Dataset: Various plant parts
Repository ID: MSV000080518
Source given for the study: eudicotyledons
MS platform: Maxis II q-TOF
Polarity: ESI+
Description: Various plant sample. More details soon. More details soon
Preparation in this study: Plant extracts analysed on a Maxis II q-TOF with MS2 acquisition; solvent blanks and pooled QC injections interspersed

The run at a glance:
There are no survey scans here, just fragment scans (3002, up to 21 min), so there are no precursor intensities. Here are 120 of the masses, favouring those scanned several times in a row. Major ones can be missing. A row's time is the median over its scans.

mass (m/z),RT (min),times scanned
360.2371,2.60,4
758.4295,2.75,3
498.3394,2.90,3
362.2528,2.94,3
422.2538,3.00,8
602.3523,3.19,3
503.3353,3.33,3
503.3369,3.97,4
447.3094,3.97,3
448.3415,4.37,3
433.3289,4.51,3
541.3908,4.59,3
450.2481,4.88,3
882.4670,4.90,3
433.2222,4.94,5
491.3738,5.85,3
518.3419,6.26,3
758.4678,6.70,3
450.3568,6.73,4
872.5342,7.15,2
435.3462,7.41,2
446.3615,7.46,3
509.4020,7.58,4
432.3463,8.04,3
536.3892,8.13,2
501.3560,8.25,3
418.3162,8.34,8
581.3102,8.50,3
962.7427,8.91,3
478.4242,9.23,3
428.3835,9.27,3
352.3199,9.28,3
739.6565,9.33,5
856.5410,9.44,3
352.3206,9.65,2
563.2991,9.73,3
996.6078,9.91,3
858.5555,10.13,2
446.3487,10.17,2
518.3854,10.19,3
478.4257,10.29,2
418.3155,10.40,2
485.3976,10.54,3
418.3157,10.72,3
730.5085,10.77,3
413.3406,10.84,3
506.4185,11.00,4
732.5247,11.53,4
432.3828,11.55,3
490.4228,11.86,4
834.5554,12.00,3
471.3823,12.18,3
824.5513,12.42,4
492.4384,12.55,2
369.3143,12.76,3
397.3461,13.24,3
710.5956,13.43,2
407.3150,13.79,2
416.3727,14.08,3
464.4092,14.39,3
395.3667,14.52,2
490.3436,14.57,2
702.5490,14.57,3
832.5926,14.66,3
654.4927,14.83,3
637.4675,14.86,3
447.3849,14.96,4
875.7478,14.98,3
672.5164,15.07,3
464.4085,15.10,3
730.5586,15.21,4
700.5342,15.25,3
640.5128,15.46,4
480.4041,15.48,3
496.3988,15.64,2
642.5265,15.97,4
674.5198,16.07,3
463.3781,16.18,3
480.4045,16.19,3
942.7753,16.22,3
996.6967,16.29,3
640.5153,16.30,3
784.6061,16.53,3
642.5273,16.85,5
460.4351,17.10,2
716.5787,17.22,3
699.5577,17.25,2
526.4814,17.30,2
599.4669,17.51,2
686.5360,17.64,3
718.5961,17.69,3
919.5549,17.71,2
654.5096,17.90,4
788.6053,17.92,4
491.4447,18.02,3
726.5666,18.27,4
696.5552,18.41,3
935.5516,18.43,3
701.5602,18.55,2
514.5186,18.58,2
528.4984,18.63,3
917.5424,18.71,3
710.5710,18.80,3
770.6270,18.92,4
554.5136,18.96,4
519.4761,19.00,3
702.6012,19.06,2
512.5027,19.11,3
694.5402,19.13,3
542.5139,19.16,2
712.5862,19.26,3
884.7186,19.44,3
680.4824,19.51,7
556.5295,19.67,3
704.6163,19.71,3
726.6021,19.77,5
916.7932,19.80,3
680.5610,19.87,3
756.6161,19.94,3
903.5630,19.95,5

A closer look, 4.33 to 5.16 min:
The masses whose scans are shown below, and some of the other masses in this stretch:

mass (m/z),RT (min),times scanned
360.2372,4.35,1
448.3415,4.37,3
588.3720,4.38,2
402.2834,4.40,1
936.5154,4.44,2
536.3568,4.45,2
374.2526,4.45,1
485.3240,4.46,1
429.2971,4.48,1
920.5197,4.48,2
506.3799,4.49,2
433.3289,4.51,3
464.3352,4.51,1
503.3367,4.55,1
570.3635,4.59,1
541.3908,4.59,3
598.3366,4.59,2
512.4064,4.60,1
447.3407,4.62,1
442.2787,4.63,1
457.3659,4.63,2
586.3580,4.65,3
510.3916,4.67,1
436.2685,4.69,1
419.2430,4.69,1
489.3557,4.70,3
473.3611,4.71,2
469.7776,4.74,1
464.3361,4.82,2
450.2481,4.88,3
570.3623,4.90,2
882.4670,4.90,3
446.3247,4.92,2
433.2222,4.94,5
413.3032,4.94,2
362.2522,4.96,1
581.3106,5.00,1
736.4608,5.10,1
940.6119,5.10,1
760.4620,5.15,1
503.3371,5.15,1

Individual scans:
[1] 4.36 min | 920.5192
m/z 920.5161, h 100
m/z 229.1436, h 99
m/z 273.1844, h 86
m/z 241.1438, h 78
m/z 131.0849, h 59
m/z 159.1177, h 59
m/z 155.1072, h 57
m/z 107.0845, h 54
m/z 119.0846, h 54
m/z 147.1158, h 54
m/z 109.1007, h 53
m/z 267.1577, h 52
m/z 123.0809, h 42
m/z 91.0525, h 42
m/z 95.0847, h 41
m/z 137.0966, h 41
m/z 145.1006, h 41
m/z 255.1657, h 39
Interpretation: Ion formula probably C45H78NO18+. This scan alone may not settle the call.
Peaks: 91.0525: C7H7+; 95.0847: C7H11+; 107.0845: C8H11+; 109.1007: C8H13+; 119.0846: C9H11+; 123.0809: C8H11O+; 131.0849: C10H11+; 137.0966: C9H13O+; 145.1006: C11H13+; 155.1072: C9H15O2+; 229.1436: C12H21O4+; 241.1438: C13H21O4+; 267.1577: C15H23O4+; 273.1844: C18H25O2+; 920.5161: C45H78NO18+ (precursor)

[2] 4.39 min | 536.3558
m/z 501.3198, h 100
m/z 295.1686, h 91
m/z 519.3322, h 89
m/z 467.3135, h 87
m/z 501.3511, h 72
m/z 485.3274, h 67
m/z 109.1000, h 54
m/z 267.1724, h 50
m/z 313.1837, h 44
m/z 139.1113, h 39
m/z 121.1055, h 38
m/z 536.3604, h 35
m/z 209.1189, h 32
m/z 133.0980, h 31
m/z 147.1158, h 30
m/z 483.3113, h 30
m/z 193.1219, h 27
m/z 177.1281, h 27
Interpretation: The ion is C30H50NO7+. This scan alone may not settle the call.
Peaks: 109.1000: C8H13+; 139.1113: C9H15O+; 177.1281: C12H17O+; 193.1219: C12H17O2+; 267.1724: C19H23O+; 483.3113: C30H43O5+ (loss of 2 H2O + NH3); 501.3198: C30H45O6+ (loss of H2O + NH3); 519.3322: C30H47O7+ (loss of NH3); 536.3604: C30H50NO7+ (precursor)

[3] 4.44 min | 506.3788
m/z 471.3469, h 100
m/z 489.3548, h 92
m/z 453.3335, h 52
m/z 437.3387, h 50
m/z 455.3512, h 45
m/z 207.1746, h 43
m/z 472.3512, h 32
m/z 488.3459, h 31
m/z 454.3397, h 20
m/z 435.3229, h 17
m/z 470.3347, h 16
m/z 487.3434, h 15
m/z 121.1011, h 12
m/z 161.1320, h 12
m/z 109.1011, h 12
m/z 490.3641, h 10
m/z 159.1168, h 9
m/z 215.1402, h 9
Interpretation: Ion formula probably C30H52NO5+.
Peaks: 109.1011: C8H13+; 207.1746: C14H23O+; 215.1402: C15H19O+; 435.3229: C30H43O2+; 453.3335: C30H45O3+ (loss of 2 H2O + NH3); 471.3469: C30H47O4+ (loss of H2O + NH3); 489.3548: C30H49O5+ (loss of NH3)

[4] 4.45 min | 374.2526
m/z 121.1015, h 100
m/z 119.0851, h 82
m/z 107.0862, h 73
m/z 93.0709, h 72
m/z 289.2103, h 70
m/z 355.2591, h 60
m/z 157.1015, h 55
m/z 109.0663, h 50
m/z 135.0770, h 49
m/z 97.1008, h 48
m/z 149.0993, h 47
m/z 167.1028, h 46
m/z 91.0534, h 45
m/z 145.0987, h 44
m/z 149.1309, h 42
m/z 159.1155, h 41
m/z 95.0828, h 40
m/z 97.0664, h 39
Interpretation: Fragments with one fitting formula: 109.0663 C7H9O+, 107.0862 C8H11+, 97.1008 C7H13+, 97.0664 C6H9O+, 93.0709 C7H9+. No confident formula. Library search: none.

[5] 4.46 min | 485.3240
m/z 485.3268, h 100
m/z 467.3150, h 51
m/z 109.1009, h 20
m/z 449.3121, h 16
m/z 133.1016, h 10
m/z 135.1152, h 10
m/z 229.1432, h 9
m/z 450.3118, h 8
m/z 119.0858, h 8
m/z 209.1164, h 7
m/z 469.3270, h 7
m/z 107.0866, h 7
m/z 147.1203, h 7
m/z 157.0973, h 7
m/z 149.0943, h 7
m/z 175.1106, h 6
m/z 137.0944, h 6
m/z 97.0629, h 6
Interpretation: Ion formula probably C30H45O5+.
Peaks: 97.0629: C6H9O+; 107.0866: C8H11+; 109.1009: C8H13+; 119.0858: C9H11+; 137.0944: C9H13O+; 149.0943: C10H13O+; 175.1106: C12H15O+; 209.1164: C12H17O3+; 229.1432: C12H21O4+; 467.3150: C30H43O4+ (loss of H2O); 485.3268: C30H45O5+ (precursor)

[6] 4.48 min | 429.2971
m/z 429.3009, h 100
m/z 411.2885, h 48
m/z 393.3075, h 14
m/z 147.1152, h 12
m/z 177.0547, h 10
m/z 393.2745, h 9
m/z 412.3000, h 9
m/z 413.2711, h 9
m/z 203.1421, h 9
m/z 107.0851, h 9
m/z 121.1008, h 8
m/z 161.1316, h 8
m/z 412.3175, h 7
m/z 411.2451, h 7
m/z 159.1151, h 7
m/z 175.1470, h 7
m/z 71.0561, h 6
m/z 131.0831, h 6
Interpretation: Ion formula probably C27H41O4+. This scan alone may not settle the call.
Peaks: 107.0851: C8H11+; 177.0547: C10H9O3+; 203.1421: C14H19O+; 393.2745: C27H37O2+ (loss of 2 H2O); 411.2885: C27H39O3+ (loss of H2O); 413.2711: C26H37O4+ (loss of CH4); 429.3009: C27H41O4+ (precursor)

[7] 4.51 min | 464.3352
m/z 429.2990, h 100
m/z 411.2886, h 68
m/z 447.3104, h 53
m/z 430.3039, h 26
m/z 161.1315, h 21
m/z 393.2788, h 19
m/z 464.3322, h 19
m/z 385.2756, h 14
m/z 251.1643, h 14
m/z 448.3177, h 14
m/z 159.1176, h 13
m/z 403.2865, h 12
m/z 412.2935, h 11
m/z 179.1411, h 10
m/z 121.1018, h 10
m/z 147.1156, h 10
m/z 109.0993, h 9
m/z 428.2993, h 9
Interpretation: C27H46NO5+; most likely C27H42O5 as [M+NH4]+. No structure assigned.
Peaks: 109.0993: C8H13+; 179.1411: C12H19O+; 251.1643: C15H23O3+; 385.2756: C25H37O3+; 393.2788: C27H37O2+; 403.2865: C25H39O4+ (loss of C2H7NO); 411.2886: C27H39O3+ (loss of 2 H2O + NH3); 429.2990: C27H41O4+ (loss of H2O + NH3); 447.3104: C27H43O5+ (loss of NH3); 464.3322: C27H46NO5+ (precursor)

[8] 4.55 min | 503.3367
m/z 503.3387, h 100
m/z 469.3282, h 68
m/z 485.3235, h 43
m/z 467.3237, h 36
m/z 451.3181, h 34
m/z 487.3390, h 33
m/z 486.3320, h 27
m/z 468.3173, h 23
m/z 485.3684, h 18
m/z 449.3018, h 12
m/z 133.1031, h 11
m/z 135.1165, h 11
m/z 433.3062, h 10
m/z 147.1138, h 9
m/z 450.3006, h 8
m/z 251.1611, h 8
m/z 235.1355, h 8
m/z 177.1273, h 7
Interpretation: Ion formula probably C30H47O6+.

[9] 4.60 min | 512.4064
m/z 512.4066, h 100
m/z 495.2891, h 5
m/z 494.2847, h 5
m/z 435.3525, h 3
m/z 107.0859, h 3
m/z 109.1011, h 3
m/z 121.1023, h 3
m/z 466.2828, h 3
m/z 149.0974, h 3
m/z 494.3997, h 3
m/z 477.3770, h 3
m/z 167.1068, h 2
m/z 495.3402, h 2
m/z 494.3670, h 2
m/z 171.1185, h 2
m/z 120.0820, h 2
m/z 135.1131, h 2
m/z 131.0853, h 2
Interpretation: Fragments with one fitting formula: 107.0859 C8H11+. No confident formula. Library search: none.

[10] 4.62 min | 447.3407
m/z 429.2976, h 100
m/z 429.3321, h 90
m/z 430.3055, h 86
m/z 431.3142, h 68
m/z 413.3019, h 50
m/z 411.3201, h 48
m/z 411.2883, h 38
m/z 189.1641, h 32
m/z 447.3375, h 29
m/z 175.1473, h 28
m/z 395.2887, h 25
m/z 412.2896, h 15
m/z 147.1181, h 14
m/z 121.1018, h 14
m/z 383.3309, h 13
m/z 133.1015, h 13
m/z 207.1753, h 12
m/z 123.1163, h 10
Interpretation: Precursor loses H2O to 429.3321, 2 H2O to 411.3201. No confident formula. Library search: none.

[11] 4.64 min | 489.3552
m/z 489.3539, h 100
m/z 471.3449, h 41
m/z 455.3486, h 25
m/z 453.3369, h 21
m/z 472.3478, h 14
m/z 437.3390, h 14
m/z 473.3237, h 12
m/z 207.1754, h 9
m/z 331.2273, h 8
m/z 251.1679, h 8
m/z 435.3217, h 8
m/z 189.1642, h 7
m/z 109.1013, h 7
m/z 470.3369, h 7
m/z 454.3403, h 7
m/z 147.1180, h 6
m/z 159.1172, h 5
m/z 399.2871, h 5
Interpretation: Ion formula probably C30H49O5+.
Peaks: 109.1013: C8H13+; 189.1642: C14H21+; 207.1754: C14H23O+; 331.2273: C21H31O3+; 399.2871: C26H39O3+ (loss of C4H10O2); 435.3217: C30H43O2+ (loss of 3 H2O); 453.3369: C30H45O3+ (loss of 2 H2O); 471.3449: C30H47O4+ (loss of H2O); 473.3237: C29H45O5+ (loss of CH4); 489.3539: C30H49O5+ (precursor)

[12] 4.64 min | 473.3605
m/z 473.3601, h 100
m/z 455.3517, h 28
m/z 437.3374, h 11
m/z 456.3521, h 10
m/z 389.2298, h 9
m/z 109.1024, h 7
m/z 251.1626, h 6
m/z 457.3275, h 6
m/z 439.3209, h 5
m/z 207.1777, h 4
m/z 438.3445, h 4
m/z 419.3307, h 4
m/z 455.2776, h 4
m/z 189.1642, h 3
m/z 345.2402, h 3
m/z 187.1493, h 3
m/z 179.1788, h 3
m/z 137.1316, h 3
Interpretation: C30H49O4+; most likely C30H48O4 as [M+H]+. No structure assigned.
Peaks: 109.1024: C8H13+; 137.1316: C10H17+; 179.1788: C13H23+; 187.1493: C14H19+; 189.1642: C14H21+; 251.1626: C15H23O3+; 345.2402: C22H33O3+; 419.3307: C30H43O+ (loss of 3 H2O); 437.3374: C30H45O2+ (loss of 2 H2O); 439.3209: C29H43O3+; 455.3517: C30H47O3+ (loss of H2O); 457.3275: C29H45O4+ (loss of CH4); 473.3601: C30H49O4+ (precursor)

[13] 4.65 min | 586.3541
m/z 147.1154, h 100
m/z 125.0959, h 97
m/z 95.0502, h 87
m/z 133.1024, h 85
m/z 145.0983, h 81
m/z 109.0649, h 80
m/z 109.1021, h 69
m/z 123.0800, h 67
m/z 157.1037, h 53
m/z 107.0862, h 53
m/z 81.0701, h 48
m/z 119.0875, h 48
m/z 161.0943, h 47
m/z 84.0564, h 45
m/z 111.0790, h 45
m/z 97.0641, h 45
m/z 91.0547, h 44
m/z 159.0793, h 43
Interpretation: Fragments with one fitting formula: 109.1021 C8H13+, 107.0862 C8H11+. No confident formula. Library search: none.

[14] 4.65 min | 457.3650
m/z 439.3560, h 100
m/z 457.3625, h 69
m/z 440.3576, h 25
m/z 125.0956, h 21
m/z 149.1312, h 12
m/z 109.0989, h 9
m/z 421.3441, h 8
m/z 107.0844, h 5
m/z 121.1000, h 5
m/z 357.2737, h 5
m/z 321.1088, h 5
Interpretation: C30H49O3+; most likely C30H48O3 as [M+H]+. No structure assigned.
Peaks: 107.0844: C8H11+; 125.0956: C8H13O+; 421.3441: C30H45O+ (loss of 2 H2O); 439.3560: C30H47O2+ (loss of H2O); 457.3625: C30H49O3+ (precursor)

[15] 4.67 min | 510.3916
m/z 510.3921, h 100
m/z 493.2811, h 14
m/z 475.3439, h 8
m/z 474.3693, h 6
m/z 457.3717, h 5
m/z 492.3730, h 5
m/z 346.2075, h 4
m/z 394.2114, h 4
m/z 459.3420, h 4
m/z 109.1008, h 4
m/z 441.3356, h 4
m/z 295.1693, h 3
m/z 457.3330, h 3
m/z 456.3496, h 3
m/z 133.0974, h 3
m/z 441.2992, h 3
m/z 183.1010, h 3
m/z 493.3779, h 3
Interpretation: Precursor loses 2 H2O to 474.3693. No confident formula. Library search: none.

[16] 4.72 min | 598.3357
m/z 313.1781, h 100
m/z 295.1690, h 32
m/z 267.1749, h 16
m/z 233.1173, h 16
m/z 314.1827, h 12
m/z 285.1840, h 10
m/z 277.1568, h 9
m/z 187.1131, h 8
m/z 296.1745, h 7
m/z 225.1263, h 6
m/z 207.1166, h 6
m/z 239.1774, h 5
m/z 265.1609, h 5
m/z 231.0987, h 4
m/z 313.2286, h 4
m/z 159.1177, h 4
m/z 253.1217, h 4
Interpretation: Ion formula probably C34H48NO8+.
Peaks: 187.1131: C13H15O+; 207.1166: C16H15+; 225.1263: C16H17O+; 231.0987: C14H15O3+; 233.1173: C14H17O3+; 239.1774: C18H23+; 253.1217: C17H17O2+; 267.1749: C19H23O+; 277.1568: C20H21O+; 285.1840: C19H25O2+; 295.1690: C20H23O2+; 313.1781: C20H25O3+

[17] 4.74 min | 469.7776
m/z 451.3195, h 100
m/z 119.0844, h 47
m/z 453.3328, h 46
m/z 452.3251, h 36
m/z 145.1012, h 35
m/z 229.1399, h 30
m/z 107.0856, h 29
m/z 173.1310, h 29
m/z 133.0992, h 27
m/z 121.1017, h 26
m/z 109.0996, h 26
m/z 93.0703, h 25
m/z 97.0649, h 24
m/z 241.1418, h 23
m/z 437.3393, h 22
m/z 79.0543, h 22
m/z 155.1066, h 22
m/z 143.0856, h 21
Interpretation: Fragments with one fitting formula: 93.0703 C7H9+. No confident formula. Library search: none.

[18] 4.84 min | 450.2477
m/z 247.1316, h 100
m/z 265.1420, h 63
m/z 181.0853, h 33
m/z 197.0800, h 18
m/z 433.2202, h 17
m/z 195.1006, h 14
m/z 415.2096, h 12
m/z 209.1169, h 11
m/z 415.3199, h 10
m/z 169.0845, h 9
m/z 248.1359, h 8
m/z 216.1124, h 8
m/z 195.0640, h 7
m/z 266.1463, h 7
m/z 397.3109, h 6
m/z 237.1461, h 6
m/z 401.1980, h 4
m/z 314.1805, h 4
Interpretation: Putatively 3,4-dimethyl-2,5-bis(3,4,5-trimethoxyphenyl)oxolane (C24H32O7, [M+NH4]+): COc1cc(C2OC(c3cc(OC)c(OC)c(OC)c3)C(C)C2C)cc(OC)c1OC. Belongs to Furanoid lignans.
Peaks: 169.0845: C9H13O3+ from *c1cc(OC)c(OC)c(OC)c1; 181.0853: C10H13O3+; 195.0640: C10H11O4+; 195.1006: C11H15O3+; 197.0800: C10H13O4+; 209.1169: C12H17O3+; 237.1461: C14H21O3+; 247.1316: C15H19O3+; 265.1420: C15H21O4+ from *C1OC(c2cc(OC)c(OC)c(OC)c2)C(C)C1C; 401.1980: C23H29O6+; 415.2096: C24H31O6+ (loss of H2O + NH3); 433.2202: C24H33O7+ (loss of NH3)

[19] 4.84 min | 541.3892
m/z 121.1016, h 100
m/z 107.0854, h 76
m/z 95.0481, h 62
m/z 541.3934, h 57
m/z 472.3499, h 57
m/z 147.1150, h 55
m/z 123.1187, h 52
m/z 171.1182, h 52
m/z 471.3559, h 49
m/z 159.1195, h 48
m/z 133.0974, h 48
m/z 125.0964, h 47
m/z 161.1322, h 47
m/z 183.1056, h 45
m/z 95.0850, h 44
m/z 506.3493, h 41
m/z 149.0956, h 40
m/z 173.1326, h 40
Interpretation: Ion formula probably C34H53O5+.
Peaks: 95.0481: C6H7O+; 95.0850: C7H11+; 107.0854: C8H11+; 125.0964: C8H13O+; 149.0956: C10H13O+; 171.1182: C13H15+; 173.1326: C13H17+; 541.3934: C34H53O5+ (precursor)

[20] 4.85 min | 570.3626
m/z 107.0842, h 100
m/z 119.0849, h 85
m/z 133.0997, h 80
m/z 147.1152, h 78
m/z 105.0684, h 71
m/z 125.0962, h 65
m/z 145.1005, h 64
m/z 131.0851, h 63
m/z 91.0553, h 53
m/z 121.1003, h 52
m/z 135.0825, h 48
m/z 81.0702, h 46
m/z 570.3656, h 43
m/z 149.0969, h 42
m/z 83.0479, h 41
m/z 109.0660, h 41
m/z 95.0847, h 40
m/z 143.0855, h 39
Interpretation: C30H52NO9+; most likely C30H48O9 as [M+NH4]+. No structure assigned.
Peaks: 81.0702: C6H9+; 83.0479: C5H7O+; 91.0553: C7H7+; 95.0847: C7H11+; 105.0684: C8H9+; 107.0842: C8H11+; 109.0660: C7H9O+; 119.0849: C9H11+; 125.0962: C8H13O+; 131.0851: C10H11+; 143.0855: C11H11+; 145.1005: C11H13+; 149.0969: C10H13O+; 570.3656: C30H52NO9+ (precursor)

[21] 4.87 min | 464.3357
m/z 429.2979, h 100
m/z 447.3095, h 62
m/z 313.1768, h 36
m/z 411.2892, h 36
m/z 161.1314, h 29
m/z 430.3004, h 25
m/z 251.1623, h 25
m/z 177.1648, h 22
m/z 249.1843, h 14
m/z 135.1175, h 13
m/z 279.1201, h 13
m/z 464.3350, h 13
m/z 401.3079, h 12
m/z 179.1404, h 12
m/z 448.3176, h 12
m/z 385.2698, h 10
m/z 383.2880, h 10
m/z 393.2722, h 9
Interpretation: C27H46NO5+; most likely C27H42O5 as [M+NH4]+. No structure assigned.
Peaks: 177.1648: C13H21+; 249.1843: C16H25O2+; 251.1623: C15H23O3+; 279.1201: C15H19O5+; 385.2698: C25H37O3+; 401.3079: C26H41O3+ (loss of CH5NO2); 411.2892: C27H39O3+ (loss of 2 H2O + NH3); 429.2979: C27H41O4+ (loss of H2O + NH3); 447.3095: C27H43O5+ (loss of NH3); 464.3350: C27H46NO5+ (precursor)

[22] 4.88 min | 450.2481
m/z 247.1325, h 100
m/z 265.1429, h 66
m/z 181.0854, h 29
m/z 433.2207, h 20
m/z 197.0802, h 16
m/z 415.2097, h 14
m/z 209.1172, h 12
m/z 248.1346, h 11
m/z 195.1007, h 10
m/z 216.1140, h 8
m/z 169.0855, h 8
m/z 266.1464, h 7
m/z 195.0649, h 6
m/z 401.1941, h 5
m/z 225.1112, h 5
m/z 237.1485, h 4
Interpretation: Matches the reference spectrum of 3,4-dimethyl-2,5-bis(3,4,5-trimethoxyphenyl)oxolane. Formula C24H32O7, ion [M+NH4]+, structure COc1cc(C2OC(c3cc(OC)c(OC)c(OC)c3)C(C)C2C)cc(OC)c1OC. (Lignans, neolignans and related compounds / Furanoid lignans).
Peaks: 169.0855: C9H13O3+ from *c1cc(OC)c(OC)c(OC)c1; 181.0854: C10H13O3+; 195.0649: C10H11O4+; 195.1007: C11H15O3+; 197.0802: C10H13O4+; 209.1172: C12H17O3+; 225.1112: C12H17O4+; 237.1485: C14H21O3+; 247.1325: C15H19O3+; 265.1429: C15H21O4+ from *C1OC(c2cc(OC)c(OC)c(OC)c2)C(C)C1C; 401.1941: C23H29O6+; 415.2097: C24H31O6+ (loss of H2O + NH3); 433.2207: C24H33O7+ (loss of NH3)

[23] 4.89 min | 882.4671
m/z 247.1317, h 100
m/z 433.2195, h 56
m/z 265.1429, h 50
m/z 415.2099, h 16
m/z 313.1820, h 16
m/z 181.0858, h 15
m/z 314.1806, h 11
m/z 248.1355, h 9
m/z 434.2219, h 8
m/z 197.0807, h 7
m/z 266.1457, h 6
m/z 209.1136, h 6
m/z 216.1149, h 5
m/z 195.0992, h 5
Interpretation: Appears at about the same time as scan 18, and the two masses fit one molecule, C24H32O7, as [M+NH4]+ there and [2M+NH4]+ here. Formula C24H32O7, ion [2M+NH4]+. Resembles 3,4-dimethyl-2,5-bis(3,4,5-trimethoxyphenyl)oxolane (COc1cc(C2OC(c3cc(OC)c(OC)c(OC)c3)C(C)C2C)cc(OC)c1OC) but not peak for peak; possibly an isomer. Belongs to Furanoid lignans.
Peaks: 181.0858: C10H13O3+; 195.0992: C11H15O3+; 197.0807: C10H13O4+; 247.1317: C15H19O3+; 265.1429: C15H21O4+; 415.2099: C24H31O6+

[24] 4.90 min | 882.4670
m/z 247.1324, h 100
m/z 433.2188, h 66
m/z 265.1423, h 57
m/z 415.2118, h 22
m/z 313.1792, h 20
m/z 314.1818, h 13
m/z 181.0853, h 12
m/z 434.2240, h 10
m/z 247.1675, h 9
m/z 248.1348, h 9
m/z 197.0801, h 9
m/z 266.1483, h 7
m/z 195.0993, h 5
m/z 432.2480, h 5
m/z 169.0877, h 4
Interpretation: Elutes with scan 18, and the two masses fit one molecule, C24H32O7, as [M+NH4]+ there and [2M+NH4]+ here. Formula C24H32O7, ion [2M+NH4]+. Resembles 3,4-dimethyl-2,5-bis(3,4,5-trimethoxyphenyl)oxolane (COc1cc(C2OC(c3cc(OC)c(OC)c(OC)c3)C(C)C2C)cc(OC)c1OC) but not peak for peak; possibly an isomer. Class: Furanoid lignans.
Peaks: 181.0853: C10H13O3+; 195.0993: C11H15O3+; 197.0801: C10H13O4+; 247.1324: C15H19O3+; 265.1423: C15H21O4+

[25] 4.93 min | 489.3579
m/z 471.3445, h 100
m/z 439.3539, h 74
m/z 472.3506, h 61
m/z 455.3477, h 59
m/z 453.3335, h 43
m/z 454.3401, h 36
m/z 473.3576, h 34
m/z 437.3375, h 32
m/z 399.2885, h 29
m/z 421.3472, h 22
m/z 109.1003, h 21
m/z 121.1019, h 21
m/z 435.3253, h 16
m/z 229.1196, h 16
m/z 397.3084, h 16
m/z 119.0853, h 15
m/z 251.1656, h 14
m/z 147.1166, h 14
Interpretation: The ion is C30H49O5+.
Peaks: 109.1003: C8H13+; 119.0853: C9H11+; 229.1196: C15H17O2+; 251.1656: C15H23O3+; 397.3084: C27H41O2+ (loss of C3H8O3); 399.2885: C26H39O3+ (loss of C4H10O2); 435.3253: C30H43O2+ (loss of 3 H2O); 453.3335: C30H45O3+ (loss of 2 H2O); 471.3445: C30H47O4+ (loss of H2O)

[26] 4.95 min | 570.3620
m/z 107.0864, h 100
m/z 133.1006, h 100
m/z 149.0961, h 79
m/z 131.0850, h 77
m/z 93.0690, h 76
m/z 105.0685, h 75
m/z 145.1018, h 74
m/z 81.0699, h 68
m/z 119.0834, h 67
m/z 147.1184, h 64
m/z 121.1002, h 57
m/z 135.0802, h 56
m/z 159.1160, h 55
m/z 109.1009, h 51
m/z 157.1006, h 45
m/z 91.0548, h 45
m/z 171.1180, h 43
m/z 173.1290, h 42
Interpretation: C30H52NO9+; most likely C30H48O9 as [M+NH4]+. No structure assigned.
Peaks: 81.0699: C6H9+; 91.0548: C7H7+; 93.0690: C7H9+; 105.0685: C8H9+; 107.0864: C8H11+; 109.1009: C8H13+; 131.0850: C10H11+; 135.0802: C9H11O+; 145.1018: C11H13+; 149.0961: C10H13O+; 157.1006: C12H13+; 171.1180: C13H15+

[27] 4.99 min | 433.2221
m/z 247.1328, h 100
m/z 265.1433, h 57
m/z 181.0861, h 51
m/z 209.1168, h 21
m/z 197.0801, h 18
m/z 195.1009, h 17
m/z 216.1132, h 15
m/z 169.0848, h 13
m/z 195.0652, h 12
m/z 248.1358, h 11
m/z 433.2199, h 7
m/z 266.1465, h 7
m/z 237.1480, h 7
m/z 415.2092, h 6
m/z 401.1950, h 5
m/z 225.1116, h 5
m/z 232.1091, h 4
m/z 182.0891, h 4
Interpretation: Elutes with scan 18, and together they fit one molecule, C24H32O7, as [M+NH4]+ there and [M+H]+ here. Putatively 3,4-dimethyl-2,5-bis(3,4,5-trimethoxyphenyl)oxolane (C24H32O7, [M+H]+): COc1cc(C2OC(c3cc(OC)c(OC)c(OC)c3)C(C)C2C)cc(OC)c1OC. Compound class: Lignans, neolignans and related compounds > Furanoid lignans.
Peaks: 169.0848: C9H13O3+ from *c1cc(OC)c(OC)c(OC)c1; 181.0861: C10H13O3+; 195.0652: C10H11O4+; 195.1009: C11H15O3+; 197.0801: C10H13O4+; 209.1168: C12H17O3+; 225.1116: C12H17O4+; 237.1480: C14H21O3+; 247.1328: C15H19O3+; 265.1433: C15H21O4+ from *C1OC(c2cc(OC)c(OC)c(OC)c2)C(C)C1C; 401.1950: C23H29O6+ (loss of CH4O); 415.2092: C24H31O6+ (loss of H2O); 433.2199: C24H33O7+ (precursor)

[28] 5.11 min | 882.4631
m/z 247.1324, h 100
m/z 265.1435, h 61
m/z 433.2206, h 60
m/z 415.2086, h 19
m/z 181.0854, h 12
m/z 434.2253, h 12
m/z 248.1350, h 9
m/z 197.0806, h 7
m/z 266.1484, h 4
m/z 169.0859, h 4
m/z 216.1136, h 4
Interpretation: This mass peaks at the same time as that of scan 18, and the two masses fit one molecule, C24H32O7, as [M+NH4]+ there and [2M+NH4]+ here. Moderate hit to 3,4-dimethyl-2,5-bis(3,4,5-trimethoxyphenyl)oxolane, COc1cc(C2OC(c3cc(OC)c(OC)c(OC)c3)C(C)C2C)cc(OC)c1OC; C24H32O7 as [2M+NH4]+. The formula is firmer than the structure. (Furanoid lignans).
Peaks: 169.0859: C9H13O3+; 181.0854: C10H13O3+; 197.0806: C10H13O4+; 247.1324: C15H19O3+; 265.1435: C15H21O4+; 433.2206: C24H33O7+

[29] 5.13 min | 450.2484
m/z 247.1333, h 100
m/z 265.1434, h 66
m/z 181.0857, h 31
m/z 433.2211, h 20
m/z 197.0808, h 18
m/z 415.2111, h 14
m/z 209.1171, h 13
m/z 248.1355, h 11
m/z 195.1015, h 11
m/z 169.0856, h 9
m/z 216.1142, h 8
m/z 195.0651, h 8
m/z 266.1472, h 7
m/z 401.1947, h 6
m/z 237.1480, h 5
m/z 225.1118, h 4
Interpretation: [M+NH4]+ of 3,4-dimethyl-2,5-bis(3,4,5-trimethoxyphenyl)oxolane (C24H32O7); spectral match. COc1cc(C2OC(c3cc(OC)c(OC)c(OC)c3)C(C)C2C)cc(OC)c1OC. (Furanoid lignans).
Peaks: 169.0856: C9H13O3+ from *c1cc(OC)c(OC)c(OC)c1; 181.0857: C10H13O3+; 195.0651: C10H11O4+; 195.1015: C11H15O3+; 197.0808: C10H13O4+; 209.1171: C12H17O3+; 225.1118: C12H17O4+; 237.1480: C14H21O3+; 247.1333: C15H19O3+; 265.1434: C15H21O4+ from *C1OC(c2cc(OC)c(OC)c(OC)c2)C(C)C1C; 401.1947: C23H29O6+; 415.2111: C24H31O6+ (loss of H2O + NH3); 433.2211: C24H33O7+ (loss of NH3)

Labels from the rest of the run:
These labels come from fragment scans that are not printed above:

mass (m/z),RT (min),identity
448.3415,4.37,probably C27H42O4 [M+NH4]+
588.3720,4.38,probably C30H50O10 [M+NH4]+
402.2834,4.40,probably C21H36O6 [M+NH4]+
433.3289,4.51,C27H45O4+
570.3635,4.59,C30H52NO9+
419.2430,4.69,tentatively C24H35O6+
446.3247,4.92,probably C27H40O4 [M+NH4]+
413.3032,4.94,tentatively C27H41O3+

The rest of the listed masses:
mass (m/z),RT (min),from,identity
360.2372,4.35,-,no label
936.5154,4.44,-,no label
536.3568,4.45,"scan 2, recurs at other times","probably C30H50NO7+ (perhaps background, or a peak's tail)"
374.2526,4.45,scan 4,no label
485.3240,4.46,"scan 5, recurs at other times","tentatively C30H45O5+ (perhaps background, or a peak's tail)"
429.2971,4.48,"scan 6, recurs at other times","tentatively C27H41O4+ (perhaps background, or a peak's tail)"
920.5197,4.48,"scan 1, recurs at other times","tentatively C45H78NO18+ (perhaps background, or a peak's tail)"
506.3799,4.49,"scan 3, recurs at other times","tentatively C30H52NO5+ (perhaps background, or a peak's tail)"
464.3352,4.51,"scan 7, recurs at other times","probably C27H42O5 [M+NH4]+ (perhaps background, or a peak's tail)"
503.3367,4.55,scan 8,tentatively C30H47O6+
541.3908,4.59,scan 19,tentatively C34H53O5+
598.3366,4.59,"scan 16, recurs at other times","tentatively C34H48NO8+ (perhaps background, or a peak's tail)"
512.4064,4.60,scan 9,no label
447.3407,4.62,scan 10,no label
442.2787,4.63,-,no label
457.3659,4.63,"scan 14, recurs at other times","probably C30H48O3 [M+H]+ (perhaps background, or a peak's tail)"
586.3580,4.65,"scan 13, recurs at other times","no label (perhaps background, or a peak's tail)"
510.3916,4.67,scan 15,no label
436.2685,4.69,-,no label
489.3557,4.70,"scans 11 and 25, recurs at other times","tentatively C30H49O5+ (perhaps background, or a peak's tail)"
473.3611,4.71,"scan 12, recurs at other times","probably C30H48O4 [M+H]+ (perhaps background, or a peak's tail)"
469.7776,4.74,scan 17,no label
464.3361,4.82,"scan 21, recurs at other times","probably C27H42O5 [M+NH4]+ (perhaps background, or a peak's tail)"
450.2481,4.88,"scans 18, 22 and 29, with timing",probably [M+NH4]+ of the molecule that gives 433.2222 (C24H32O7)
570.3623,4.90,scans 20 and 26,probably C30H48O9 [M+NH4]+
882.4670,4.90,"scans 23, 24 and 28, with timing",probably [2M+NH4]+ of the molecule that gives 433.2222 (C24H32O7)
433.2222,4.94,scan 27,"putatively 3,4-dimethyl-2,5-bis(3,4,5-trimethoxyphenyl)oxolane, C24H32O7 [M+H]+"
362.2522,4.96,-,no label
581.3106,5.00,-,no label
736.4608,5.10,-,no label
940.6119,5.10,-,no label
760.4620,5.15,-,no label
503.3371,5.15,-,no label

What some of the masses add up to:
- At 4.94 min, 3 masses probably come from one molecule, putatively 3,4-dimethyl-2,5-bis(3,4,5-trimethoxyphenyl)oxolane (C24H32O7): 433.2222 [M+H]+, 450.2481 [M+NH4]+ and 882.4670 [2M+NH4]+.